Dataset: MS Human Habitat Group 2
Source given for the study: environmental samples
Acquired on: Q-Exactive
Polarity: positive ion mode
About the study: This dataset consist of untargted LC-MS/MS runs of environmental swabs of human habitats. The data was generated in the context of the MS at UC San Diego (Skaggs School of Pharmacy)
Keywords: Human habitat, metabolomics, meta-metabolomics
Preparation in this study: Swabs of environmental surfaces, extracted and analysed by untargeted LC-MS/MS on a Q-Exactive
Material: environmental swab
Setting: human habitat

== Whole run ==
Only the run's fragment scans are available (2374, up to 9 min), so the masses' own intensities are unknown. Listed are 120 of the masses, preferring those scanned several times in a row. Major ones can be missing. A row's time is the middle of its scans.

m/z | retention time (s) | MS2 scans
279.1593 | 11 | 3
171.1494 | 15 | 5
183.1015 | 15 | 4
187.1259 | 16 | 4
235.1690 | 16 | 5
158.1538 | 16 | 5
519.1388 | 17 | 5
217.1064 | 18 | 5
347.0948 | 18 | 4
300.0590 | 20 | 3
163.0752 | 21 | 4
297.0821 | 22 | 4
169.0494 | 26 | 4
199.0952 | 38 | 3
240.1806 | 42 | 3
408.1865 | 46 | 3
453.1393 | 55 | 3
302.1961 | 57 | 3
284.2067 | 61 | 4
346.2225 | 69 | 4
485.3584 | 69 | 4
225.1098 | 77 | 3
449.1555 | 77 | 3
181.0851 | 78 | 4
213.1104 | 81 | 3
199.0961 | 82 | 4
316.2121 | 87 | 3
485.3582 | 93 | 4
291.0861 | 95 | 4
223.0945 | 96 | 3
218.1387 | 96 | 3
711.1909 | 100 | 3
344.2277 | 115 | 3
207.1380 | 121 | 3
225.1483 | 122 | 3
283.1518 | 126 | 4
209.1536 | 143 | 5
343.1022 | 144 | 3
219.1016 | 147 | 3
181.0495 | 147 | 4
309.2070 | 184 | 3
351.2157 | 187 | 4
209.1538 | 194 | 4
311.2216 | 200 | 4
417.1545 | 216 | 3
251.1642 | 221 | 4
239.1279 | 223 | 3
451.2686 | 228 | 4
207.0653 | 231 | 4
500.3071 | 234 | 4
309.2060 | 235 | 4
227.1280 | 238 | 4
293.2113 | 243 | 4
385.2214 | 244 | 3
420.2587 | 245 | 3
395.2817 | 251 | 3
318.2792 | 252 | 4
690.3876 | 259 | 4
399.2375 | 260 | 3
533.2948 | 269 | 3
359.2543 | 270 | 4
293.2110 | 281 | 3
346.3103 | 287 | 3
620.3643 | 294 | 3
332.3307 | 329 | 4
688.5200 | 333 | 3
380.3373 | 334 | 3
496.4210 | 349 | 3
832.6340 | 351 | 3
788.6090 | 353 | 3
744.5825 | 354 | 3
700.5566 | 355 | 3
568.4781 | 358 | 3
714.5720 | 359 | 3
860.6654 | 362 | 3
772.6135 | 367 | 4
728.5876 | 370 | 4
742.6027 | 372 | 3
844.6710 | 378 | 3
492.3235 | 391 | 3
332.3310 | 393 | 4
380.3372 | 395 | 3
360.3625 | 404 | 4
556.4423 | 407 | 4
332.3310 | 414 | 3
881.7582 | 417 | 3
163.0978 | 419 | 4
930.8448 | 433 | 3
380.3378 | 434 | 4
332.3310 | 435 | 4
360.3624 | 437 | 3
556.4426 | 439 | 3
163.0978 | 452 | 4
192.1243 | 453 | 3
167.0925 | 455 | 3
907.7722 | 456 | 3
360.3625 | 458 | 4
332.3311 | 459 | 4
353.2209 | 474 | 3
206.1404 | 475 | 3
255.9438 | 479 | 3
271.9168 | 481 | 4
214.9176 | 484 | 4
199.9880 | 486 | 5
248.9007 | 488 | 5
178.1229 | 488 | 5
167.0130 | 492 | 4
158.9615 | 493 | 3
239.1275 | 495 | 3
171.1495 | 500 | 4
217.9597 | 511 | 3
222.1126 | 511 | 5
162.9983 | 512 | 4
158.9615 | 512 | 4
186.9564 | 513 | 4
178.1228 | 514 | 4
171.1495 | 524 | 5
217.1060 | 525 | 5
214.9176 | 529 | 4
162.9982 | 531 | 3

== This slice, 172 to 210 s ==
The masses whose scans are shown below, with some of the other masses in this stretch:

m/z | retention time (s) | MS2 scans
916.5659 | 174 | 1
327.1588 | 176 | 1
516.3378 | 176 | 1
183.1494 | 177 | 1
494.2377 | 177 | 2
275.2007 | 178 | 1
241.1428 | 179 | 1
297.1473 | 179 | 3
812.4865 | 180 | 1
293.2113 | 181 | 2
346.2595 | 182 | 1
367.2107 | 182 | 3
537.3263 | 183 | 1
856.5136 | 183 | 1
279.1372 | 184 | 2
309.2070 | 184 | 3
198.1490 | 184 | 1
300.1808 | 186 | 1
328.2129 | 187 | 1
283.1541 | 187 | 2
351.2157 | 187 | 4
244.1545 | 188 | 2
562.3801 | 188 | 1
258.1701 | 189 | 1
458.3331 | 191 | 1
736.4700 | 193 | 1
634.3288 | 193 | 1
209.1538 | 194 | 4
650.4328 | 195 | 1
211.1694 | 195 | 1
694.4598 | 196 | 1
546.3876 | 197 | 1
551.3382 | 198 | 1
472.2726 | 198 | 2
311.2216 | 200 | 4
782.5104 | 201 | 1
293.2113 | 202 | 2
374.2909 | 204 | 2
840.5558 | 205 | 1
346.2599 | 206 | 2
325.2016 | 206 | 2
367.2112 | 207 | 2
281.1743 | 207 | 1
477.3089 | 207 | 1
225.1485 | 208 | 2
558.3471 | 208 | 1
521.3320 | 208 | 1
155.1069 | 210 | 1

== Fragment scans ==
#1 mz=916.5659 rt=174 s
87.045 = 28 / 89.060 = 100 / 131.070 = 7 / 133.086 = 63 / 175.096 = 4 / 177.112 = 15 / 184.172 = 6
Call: [M+NH4]+ of C40H82O21, probably OCCOCCOCCOCCOCCOCCOCCOCCOCCOCCOCCOCCOCCOCCOCCOCCOCCOCCOCCOCCO. Estimated probability 0.77.
Peaks:
- 87.045 C4H7O2+
- 89.060 C4H9O2+ (piece *CCOCCO)
- 131.070 C6H11O3+
- 175.096 C8H15O4+
- 177.112 C8H17O4+ (piece *CCOCCOCCOCCO)
Candidates for C40H82O21 [M+NH4]+, with the chance of each:
- OCCOCCOCCOCCOCCOCCOCCOCCOCCOCCOCCOCCOCCOCCOCCOCCOCCOCCOCCOCCO: 0.77
- none of these: 0.23

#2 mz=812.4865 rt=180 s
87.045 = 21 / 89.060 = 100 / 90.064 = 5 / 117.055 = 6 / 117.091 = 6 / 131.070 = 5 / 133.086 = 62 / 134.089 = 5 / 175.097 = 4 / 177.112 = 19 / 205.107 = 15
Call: Ion formula probably C35H74NO19+. Estimated probability 0.56.
Peaks:
- 87.045 C4H7O2+
- 89.060 C4H9O2+
- 117.055 C5H9O3+
- 117.091 C6H13O2+
- 131.070 C6H11O3+
- 175.097 C8H15O4+
- 177.112 C8H17O4+
- 205.107 C9H17O5+
Candidates for C35H70O19 [M+NH4]+, with the chance of each:
- O=C(O)CCOCCOCCOCCOCCOCCOCCOCCOCCOCCOCCOCCOCCOCCOCCOCCOCCO: 0.13
- COC(=O)COCCOCCOCCOCCOCCOCCOCCOCCOCCOCCOCCOCCOCCOCCOCCOCCO: 0.13
- none of these: 0.74

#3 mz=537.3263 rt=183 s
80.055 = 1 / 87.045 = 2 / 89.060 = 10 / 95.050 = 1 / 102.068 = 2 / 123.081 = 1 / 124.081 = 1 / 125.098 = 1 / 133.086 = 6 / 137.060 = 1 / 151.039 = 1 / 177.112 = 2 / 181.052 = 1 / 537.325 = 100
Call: Tentative formulas, best first: C26H49O11+, score 0.82. The first would be C26H48O11 as [M+H]+. If C26H49O11+: fragment formulas: 177.112 C8H17O4+, 151.039 C8H7O3+, 137.060 C8H9O2+, 123.081 C8H11O+, 95.050 C6H7O+, 89.060 C4H9O2+, 87.045 C4H7O2+.

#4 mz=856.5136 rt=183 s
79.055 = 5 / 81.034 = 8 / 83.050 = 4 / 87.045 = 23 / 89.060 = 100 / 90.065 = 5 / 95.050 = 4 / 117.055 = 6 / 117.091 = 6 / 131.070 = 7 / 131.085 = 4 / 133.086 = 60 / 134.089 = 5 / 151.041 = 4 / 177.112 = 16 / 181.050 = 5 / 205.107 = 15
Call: Fragments with one fitting formula: 131.070 C6H11O3+, 117.091 C6H13O2+, 117.055 C5H9O3+, 89.060 C4H9O2+, 87.045 C4H7O2+, 81.034 C5H5O+, 79.055 C6H7+.

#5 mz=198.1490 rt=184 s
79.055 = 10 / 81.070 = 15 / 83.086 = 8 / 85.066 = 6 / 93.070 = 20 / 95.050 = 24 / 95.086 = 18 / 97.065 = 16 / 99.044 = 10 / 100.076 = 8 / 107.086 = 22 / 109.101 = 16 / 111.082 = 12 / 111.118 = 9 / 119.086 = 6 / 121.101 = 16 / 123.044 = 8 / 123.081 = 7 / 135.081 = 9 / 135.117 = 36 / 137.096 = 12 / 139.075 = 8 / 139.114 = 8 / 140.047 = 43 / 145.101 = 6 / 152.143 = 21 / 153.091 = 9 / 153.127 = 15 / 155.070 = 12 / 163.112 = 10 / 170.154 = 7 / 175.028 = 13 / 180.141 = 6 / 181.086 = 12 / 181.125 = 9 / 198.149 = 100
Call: The ion is C11H20NO2+. Estimated probability 0.98.
Peaks:
- 79.055 C6H7+
- 81.070 C6H9+
- 83.086 C6H11+
- 93.070 C7H9+
- 95.050 C6H7O+
- 95.086 C7H11+
- 97.065 C6H9O+
- 99.044 C5H7O2+ (C6H13N lost)
- 100.076 C5H10NO+ (C6H10O lost)
- 107.086 C8H11+ (C3H9NO2 lost)
- 109.101 C8H13+ (C3H7NO2 lost)
- 119.086 C9H11+
- 121.101 C9H13+ (C2H7NO2 lost)
- 123.081 C8H11O+ (C3H9NO lost)
- 135.081 C9H11O+
- 135.117 C10H15+ (CH5NO2 lost)
- 137.096 C9H13O+ (C2H7NO lost)
- 139.075 C8H11O2+ (C3H9N lost)
- 145.101 C11H13+ (2 H2O + NH3 lost)
- 152.143 C10H18N+ (CH2O2 lost)
- 153.091 C9H13O2+ (C2H7N lost)
- 153.127 C10H17O+ (CH3NO lost)
- 163.112 C11H15O+ (H2O + NH3 lost)
- 170.154 C10H20NO+ (CO lost)
- 198.149 precursor
Candidates for C11H19NO2 [M+H]+, with the chance of each:
- azacyclododecane-2,12-dione, O=C1CCCCCCCCCC(=O)N1: 0.11
- none of these: 0.89

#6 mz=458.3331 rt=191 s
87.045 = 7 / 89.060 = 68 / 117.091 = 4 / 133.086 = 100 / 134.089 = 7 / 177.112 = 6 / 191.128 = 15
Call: Ion C21H48NO9+, likely [M+NH4]+ of C21H44O9; structure open. Estimated probability 0.93.
Peaks:
- 87.045 C4H7O2+
- 89.060 C4H9O2+
- 117.091 C6H13O2+
- 177.112 C8H17O4+
- 191.128 C9H19O4+
Candidates for C21H44O9 [M+NH4]+, with the chance of each:
- CC(CO)OCC(C)OCC(C)OCC(C)OCC(C)OCCOCCOCCO (in silico): 0.09
- CC(O)COC(C)COC(C)COC(C)COC(C)COCCOCCOCCO (in silico): 0.04
- none of these: 0.87

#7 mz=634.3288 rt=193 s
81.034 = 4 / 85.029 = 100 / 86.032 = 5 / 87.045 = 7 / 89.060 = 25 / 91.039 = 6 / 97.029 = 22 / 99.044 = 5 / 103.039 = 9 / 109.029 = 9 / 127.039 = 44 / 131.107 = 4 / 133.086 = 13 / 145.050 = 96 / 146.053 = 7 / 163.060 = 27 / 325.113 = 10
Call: Ion C26H52NO16+, likely [M+NH4]+ of C26H48O16; structure open. Estimated probability 0.99.
Peaks:
- 81.034 C5H5O+
- 85.029 C4H5O2+
- 87.045 C4H7O2+
- 89.060 C4H9O2+
- 91.039 C3H7O3+
- 97.029 C5H5O2+
- 99.044 C5H7O2+
- 103.039 C4H7O3+
- 109.029 C6H5O2+
- 127.039 C6H7O3+
- 131.107 C7H15O2+
- 145.050 C6H9O4+
- 163.060 C6H11O5+
- 325.113 C12H21O10+
Candidates for C26H48O16 [M+NH4]+, with the chance of each:
- CCCCCCCCOC1OC(COC2OC(COC3OC(CO)C(O)C(O)C3O)C(O)C(O)C2O)C(O)C(O)C1O: 0.09
- CCCCCCCCOC1OC(COC2OC(CO)C(O)C(O)C2O)C(O)C(OC2OC(CO)C(O)C(O)C2O)C1O: 0.07
- CCCCCCCCOC1OC(CO)C(OC2OC(CO)C(OC3OC(CO)C(O)C(O)C3O)C(O)C2O)C(O)C1O: 0.04
- none of these: 0.80

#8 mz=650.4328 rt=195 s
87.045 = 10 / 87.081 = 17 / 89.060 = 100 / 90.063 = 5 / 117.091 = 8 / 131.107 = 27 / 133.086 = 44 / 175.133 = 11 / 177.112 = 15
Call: Ion C29H64NO14+, likely [M+NH4]+ of C29H60O14; structure open. Estimated probability 0.73.
Peaks:
- 87.045 C4H7O2+
- 87.081 C5H11O+
- 89.060 C4H9O2+
- 117.091 C6H13O2+
- 131.107 C7H15O2+
- 175.133 C9H19O3+
- 177.112 C8H17O4+
Candidates for C29H60O14 [M+NH4]+, with the chance of each:
- CCCOCCOCCOCCOCCOCCOCCOCCOCCOCCOCCOCCOCCOCCO (in silico): 0.09
- CC(C)OCCOCCOCCOCCOCCOCCOCCOCCOCCOCCOCCOCCOCCO (in silico): 0.06
- none of these: 0.85

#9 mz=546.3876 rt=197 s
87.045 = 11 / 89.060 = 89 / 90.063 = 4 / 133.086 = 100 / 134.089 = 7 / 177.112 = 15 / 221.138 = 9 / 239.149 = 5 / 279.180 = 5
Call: Ion C25H56NO11+, likely [M+NH4]+ of C25H52O11; structure open. Estimated probability 0.95. Class: Organooxygen compounds.
Peaks:
- 87.045 C4H7O2+
- 89.060 C4H9O2+
- 177.112 C8H17O4+
- 221.138 C10H21O5+
- 239.149 C10H23O6+
- 279.180 C13H27O6+
Candidates for C25H52O11 [M+NH4]+, with the chance of each:
- CC(CO)OCC(C)OCC(C)OCC(C)OCC(C)OCCOCCOCCOCCOCCO (in silico): 0.11
- CC(O)COC(C)COC(C)COC(C)COC(C)COCCOCCOCCOCCOCCO (in silico): 0.05
- none of these: 0.84

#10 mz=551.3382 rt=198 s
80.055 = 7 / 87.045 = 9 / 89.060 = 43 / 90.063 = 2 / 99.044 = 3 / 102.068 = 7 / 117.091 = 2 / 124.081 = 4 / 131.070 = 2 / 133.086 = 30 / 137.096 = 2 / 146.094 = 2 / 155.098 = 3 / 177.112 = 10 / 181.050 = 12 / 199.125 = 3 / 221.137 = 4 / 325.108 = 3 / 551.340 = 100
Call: Ion C25H52NaO11+, likely [M+Na]+ of C25H52O11; structure open. This ion alone may not settle the call. Estimated probability 0.86.
Peaks:
- 87.045 C4H7O2+
- 89.060 C4H9O2+
- 99.044 C5H7O2+
- 117.091 C6H13O2+
- 131.070 C6H11O3+
- 137.096 C9H13O+
- 177.112 C8H17O4+
- 181.050 C9H9O4+
- 551.340 precursor

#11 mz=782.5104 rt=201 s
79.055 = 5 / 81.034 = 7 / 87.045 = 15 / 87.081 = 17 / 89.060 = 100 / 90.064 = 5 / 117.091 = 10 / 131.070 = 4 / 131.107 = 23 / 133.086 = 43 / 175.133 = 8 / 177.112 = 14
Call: Fragments with one fitting formula: 131.107 C7H15O2+, 117.091 C6H13O2+, 89.060 C4H9O2+, 87.081 C5H11O+, 87.045 C4H7O2+, 81.034 C5H5O+.

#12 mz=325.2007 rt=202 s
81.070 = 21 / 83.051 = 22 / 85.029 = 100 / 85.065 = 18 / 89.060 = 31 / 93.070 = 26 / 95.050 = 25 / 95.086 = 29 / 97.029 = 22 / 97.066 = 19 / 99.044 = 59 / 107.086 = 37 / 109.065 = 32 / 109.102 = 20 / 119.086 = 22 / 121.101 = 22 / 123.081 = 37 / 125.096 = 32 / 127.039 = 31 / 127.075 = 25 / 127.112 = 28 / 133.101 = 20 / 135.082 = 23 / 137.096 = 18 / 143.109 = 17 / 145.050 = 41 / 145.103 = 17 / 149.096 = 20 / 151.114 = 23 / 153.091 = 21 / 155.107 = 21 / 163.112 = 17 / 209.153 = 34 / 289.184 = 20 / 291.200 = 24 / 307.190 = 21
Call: The ion is C18H29O5+. Estimated probability 1.00.
Peaks:
- 81.070 C6H9+
- 85.029 C4H5O2+
- 85.065 C5H9O+
- 93.070 C7H9+
- 95.050 C6H7O+
- 95.086 C7H11+
- 97.029 C5H5O2+
- 99.044 C5H7O2+
- 107.086 C8H11+
- 109.065 C7H9O+
- 109.102 C8H13+
- 119.086 C9H11+
- 121.101 C9H13+
- 123.081 C8H11O+
- 125.096 C8H13O+
- 127.039 C6H7O3+
- 127.075 C7H11O2+
- 127.112 C8H15O+
- 137.096 C9H13O+
- 145.050 C6H9O4+
- 149.096 C10H13O+
- 153.091 C9H13O2+
- 155.107 C9H15O2+
- 163.112 C11H15O+
- 209.153 C13H21O2+
- 307.190 C18H27O4+ (H2O lost)

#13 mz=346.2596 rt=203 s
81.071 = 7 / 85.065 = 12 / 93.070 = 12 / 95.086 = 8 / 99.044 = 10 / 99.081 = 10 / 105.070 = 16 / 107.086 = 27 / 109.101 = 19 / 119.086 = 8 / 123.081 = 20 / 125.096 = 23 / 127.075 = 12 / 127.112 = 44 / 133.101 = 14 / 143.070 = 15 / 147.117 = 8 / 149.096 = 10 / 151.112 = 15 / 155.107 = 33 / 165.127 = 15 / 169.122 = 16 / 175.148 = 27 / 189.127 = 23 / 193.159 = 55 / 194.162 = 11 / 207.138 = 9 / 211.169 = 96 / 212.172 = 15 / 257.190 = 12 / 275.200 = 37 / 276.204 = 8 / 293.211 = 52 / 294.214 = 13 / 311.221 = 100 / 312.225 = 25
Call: Ion C18H36NO5+, likely [M+NH4]+ of C18H32O5; structure open. Estimated probability 0.92.
Peaks:
- 81.071 C6H9+
- 85.065 C5H9O+
- 93.070 C7H9+
- 95.086 C7H11+
- 99.044 C5H7O2+
- 99.081 C6H11O+
- 105.070 C8H9+
- 107.086 C8H11+
- 109.101 C8H13+
- 119.086 C9H11+
- 123.081 C8H11O+
- 125.096 C8H13O+
- 127.075 C7H11O2+
- 127.112 C8H15O+
- 143.070 C7H11O3+
- 147.117 C11H15+
- 149.096 C10H13O+
- 151.112 C10H15O+
- 155.107 C9H15O2+
- 165.127 C11H17O+
- 169.122 C10H17O2+
- 175.148 C13H19+
- 189.127 C13H17O+
- 211.169 C13H23O2+
- 257.190 C18H25O+
- 275.200 C18H27O2+
- 293.211 C18H29O3+ (2 H2O + NH3 lost)
- 311.221 C18H31O4+ (H2O + NH3 lost)

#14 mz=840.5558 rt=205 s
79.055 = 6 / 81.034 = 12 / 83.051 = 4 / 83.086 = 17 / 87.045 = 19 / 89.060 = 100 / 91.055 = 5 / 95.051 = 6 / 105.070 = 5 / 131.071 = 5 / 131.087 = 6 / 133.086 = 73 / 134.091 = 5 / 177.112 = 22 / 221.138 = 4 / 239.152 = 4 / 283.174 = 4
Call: Fragments with one fitting formula: 131.071 C6H11O3+, 91.055 C7H7+, 89.060 C4H9O2+, 87.045 C4H7O2+, 83.086 C6H11+, 81.034 C5H5O+, 79.055 C6H7+.

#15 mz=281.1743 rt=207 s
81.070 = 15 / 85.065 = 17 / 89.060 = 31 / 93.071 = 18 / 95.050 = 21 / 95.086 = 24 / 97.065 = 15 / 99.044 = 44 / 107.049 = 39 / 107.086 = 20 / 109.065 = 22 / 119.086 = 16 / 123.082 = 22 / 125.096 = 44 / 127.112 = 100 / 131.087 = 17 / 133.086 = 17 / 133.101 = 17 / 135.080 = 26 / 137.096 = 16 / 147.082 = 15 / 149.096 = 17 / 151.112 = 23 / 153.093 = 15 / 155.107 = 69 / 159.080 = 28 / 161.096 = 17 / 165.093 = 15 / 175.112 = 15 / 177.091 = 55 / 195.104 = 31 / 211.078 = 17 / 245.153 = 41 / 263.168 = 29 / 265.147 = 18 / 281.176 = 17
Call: The ion is C16H25O4+. Estimated probability 0.99.
Peaks:
- 81.070 C6H9+
- 85.065 C5H9O+
- 95.050 C6H7O+
- 95.086 C7H11+
- 97.065 C6H9O+
- 99.044 C5H7O2+
- 107.049 C7H7O+
- 107.086 C8H11+
- 109.065 C7H9O+
- 119.086 C9H11+
- 125.096 C8H13O+
- 127.112 C8H15O+
- 135.080 C9H11O+
- 137.096 C9H13O+
- 149.096 C10H13O+
- 151.112 C10H15O+
- 155.107 C9H15O2+
- 161.096 C11H13O+
- 175.112 C12H15O+
- 177.091 C11H13O2+
- 245.153 C16H21O2+ (2 H2O lost)
- 281.176 precursor

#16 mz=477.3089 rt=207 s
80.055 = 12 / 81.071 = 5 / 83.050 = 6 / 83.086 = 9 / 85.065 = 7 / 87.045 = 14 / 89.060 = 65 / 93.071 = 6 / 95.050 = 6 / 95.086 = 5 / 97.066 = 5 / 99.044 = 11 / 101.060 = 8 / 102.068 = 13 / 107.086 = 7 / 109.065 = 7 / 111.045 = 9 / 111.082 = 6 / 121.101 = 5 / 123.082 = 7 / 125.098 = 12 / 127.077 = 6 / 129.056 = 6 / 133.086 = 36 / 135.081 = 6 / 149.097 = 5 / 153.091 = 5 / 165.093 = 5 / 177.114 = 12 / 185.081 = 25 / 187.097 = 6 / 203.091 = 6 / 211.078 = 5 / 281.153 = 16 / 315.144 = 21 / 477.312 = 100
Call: Fragments with one fitting formula: 149.097 C10H13O+, 135.081 C9H11O+, 121.101 C9H13+, 111.045 C6H7O2+, 109.065 C7H9O+, 107.086 C8H11+, 101.060 C5H9O2+, 99.044 C5H7O2+, 95.086 C7H11+, 95.050 C6H7O+, 93.071 C7H9+, 89.060 C4H9O2+, 87.045 C4H7O2+, 85.065 C5H9O+, 83.086 C6H11+.

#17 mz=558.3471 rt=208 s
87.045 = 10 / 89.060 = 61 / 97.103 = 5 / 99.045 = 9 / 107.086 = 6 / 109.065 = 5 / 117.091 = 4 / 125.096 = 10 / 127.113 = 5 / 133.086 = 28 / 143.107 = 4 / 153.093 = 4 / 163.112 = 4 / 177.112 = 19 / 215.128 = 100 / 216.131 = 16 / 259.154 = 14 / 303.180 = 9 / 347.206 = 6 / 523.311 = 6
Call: Ion C25H52NO12+, likely [M+NH4]+ of C25H48O12; structure open. Estimated probability 0.93.
Peaks:
- 87.045 C4H7O2+
- 89.060 C4H9O2+
- 107.086 C8H11+
- 109.065 C7H9O+
- 117.091 C6H13O2+
- 125.096 C8H13O+
- 143.107 C8H15O2+
- 163.112 C11H15O+
- 177.112 C8H17O4+
- 215.128 C11H19O4+
- 259.154 C13H23O5+
- 303.180 C15H27O6+
- 523.311 C25H47O11+ (H2O + NH3 lost)
Candidates for C25H48O12 [M+NH4]+, with the chance of each:
- O=C(O)CCCCCCCC(=O)OCCOCCOCCOCCOCCOCCOCCOCCO (in silico): 0.09
- O=C(CCCCCCCC(=O)OCCOCCOCCOCCO)OCCOCCOCCOCCO (in silico): 0.04
- none of these: 0.87

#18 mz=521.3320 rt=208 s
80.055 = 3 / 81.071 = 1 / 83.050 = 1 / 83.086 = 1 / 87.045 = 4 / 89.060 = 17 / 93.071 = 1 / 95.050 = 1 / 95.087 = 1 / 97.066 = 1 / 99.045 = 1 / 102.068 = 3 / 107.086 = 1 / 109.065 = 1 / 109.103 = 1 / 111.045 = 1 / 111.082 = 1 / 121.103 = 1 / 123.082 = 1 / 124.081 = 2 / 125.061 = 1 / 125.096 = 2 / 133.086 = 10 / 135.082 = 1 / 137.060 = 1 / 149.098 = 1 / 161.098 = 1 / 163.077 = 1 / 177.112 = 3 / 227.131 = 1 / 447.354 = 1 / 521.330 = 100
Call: Fragments with one fitting formula: 125.096 C8H13O+, 109.065 C7H9O+, 107.086 C8H11+, 89.060 C4H9O2+, 87.045 C4H7O2+, 83.086 C6H11+.

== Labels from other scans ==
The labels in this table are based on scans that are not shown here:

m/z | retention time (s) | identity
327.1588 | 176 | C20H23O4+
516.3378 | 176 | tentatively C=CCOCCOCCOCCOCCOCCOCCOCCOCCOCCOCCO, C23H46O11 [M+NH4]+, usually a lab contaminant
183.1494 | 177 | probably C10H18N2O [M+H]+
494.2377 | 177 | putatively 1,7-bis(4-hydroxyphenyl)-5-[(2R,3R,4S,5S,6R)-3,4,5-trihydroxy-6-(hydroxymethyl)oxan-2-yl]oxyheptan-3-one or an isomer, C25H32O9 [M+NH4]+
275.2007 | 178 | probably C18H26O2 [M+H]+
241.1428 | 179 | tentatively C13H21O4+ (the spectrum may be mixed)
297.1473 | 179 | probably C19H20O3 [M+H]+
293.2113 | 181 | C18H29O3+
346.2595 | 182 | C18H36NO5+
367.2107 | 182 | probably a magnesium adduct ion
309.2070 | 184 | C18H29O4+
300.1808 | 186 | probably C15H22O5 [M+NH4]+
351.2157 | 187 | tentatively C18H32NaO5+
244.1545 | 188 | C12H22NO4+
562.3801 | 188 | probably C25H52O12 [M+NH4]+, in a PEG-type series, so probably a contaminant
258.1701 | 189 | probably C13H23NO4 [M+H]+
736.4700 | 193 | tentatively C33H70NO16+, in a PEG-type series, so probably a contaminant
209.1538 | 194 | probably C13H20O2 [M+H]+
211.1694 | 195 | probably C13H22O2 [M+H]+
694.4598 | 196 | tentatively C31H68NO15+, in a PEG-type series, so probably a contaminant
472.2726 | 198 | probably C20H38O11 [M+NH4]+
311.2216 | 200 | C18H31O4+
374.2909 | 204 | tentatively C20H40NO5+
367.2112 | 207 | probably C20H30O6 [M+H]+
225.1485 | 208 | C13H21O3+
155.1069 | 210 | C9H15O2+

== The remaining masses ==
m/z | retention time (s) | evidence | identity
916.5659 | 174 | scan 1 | likely OCCOCCOCCOCCOCCOCCOCCOCCOCCOCCOCCOCCOCCOCCOCCOCCOCCOCCOCCOCCO, C40H82O21 [M+NH4]+, usually a lab contaminant
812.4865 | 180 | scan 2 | tentatively C35H74NO19+, in a PEG-type series, so probably a contaminant
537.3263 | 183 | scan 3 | unknown
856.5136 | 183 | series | likely a PEG-type polymer or detergent, one of a series 44.026 Da apart in neutral mass
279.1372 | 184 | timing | probably [M+H-H2O]+ of the molecule that gives 297.1473 (C19H20O3)
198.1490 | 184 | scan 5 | C11H20NO2+
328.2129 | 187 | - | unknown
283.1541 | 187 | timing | probably [M+H]+ of the molecule that gives 300.1808 (C15H22O5)
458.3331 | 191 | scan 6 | probably C21H44O9 [M+NH4]+
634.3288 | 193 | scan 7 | probably C26H48O16 [M+NH4]+
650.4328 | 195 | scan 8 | probably C29H60O14 [M+NH4]+, in a PEG-type series, so probably a contaminant
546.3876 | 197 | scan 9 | probably C25H52O11 [M+NH4]+
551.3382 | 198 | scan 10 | probably C25H52O11 [M+Na]+
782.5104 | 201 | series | likely a PEG-type polymer or detergent, one of a series 44.026 Da apart in neutral mass
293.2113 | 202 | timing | probably [M+H-2H2O]+ of the molecule that gives 346.2599 (C18H32O5)
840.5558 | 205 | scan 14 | unknown
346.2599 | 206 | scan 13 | probably C18H32O5 [M+NH4]+
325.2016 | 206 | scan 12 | C18H29O5+
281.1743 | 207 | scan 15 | C16H25O4+
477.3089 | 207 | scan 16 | unknown
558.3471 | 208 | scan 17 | probably C25H48O12 [M+NH4]+
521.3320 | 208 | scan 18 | unknown

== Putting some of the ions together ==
- At 179 s, 2 masses probably come from one molecule, C19H20O3: 297.1473 [M+H]+ and 279.1372 [M+H-H2O]+.
- At 186 s, 2 masses probably come from one molecule, C15H22O5: 300.1808 [M+NH4]+ and 283.1541 [M+H]+.
- At 206 s, 2 masses probably come from one molecule, C18H32O5: 346.2599 [M+NH4]+ and 293.2113 [M+H-2H2O]+.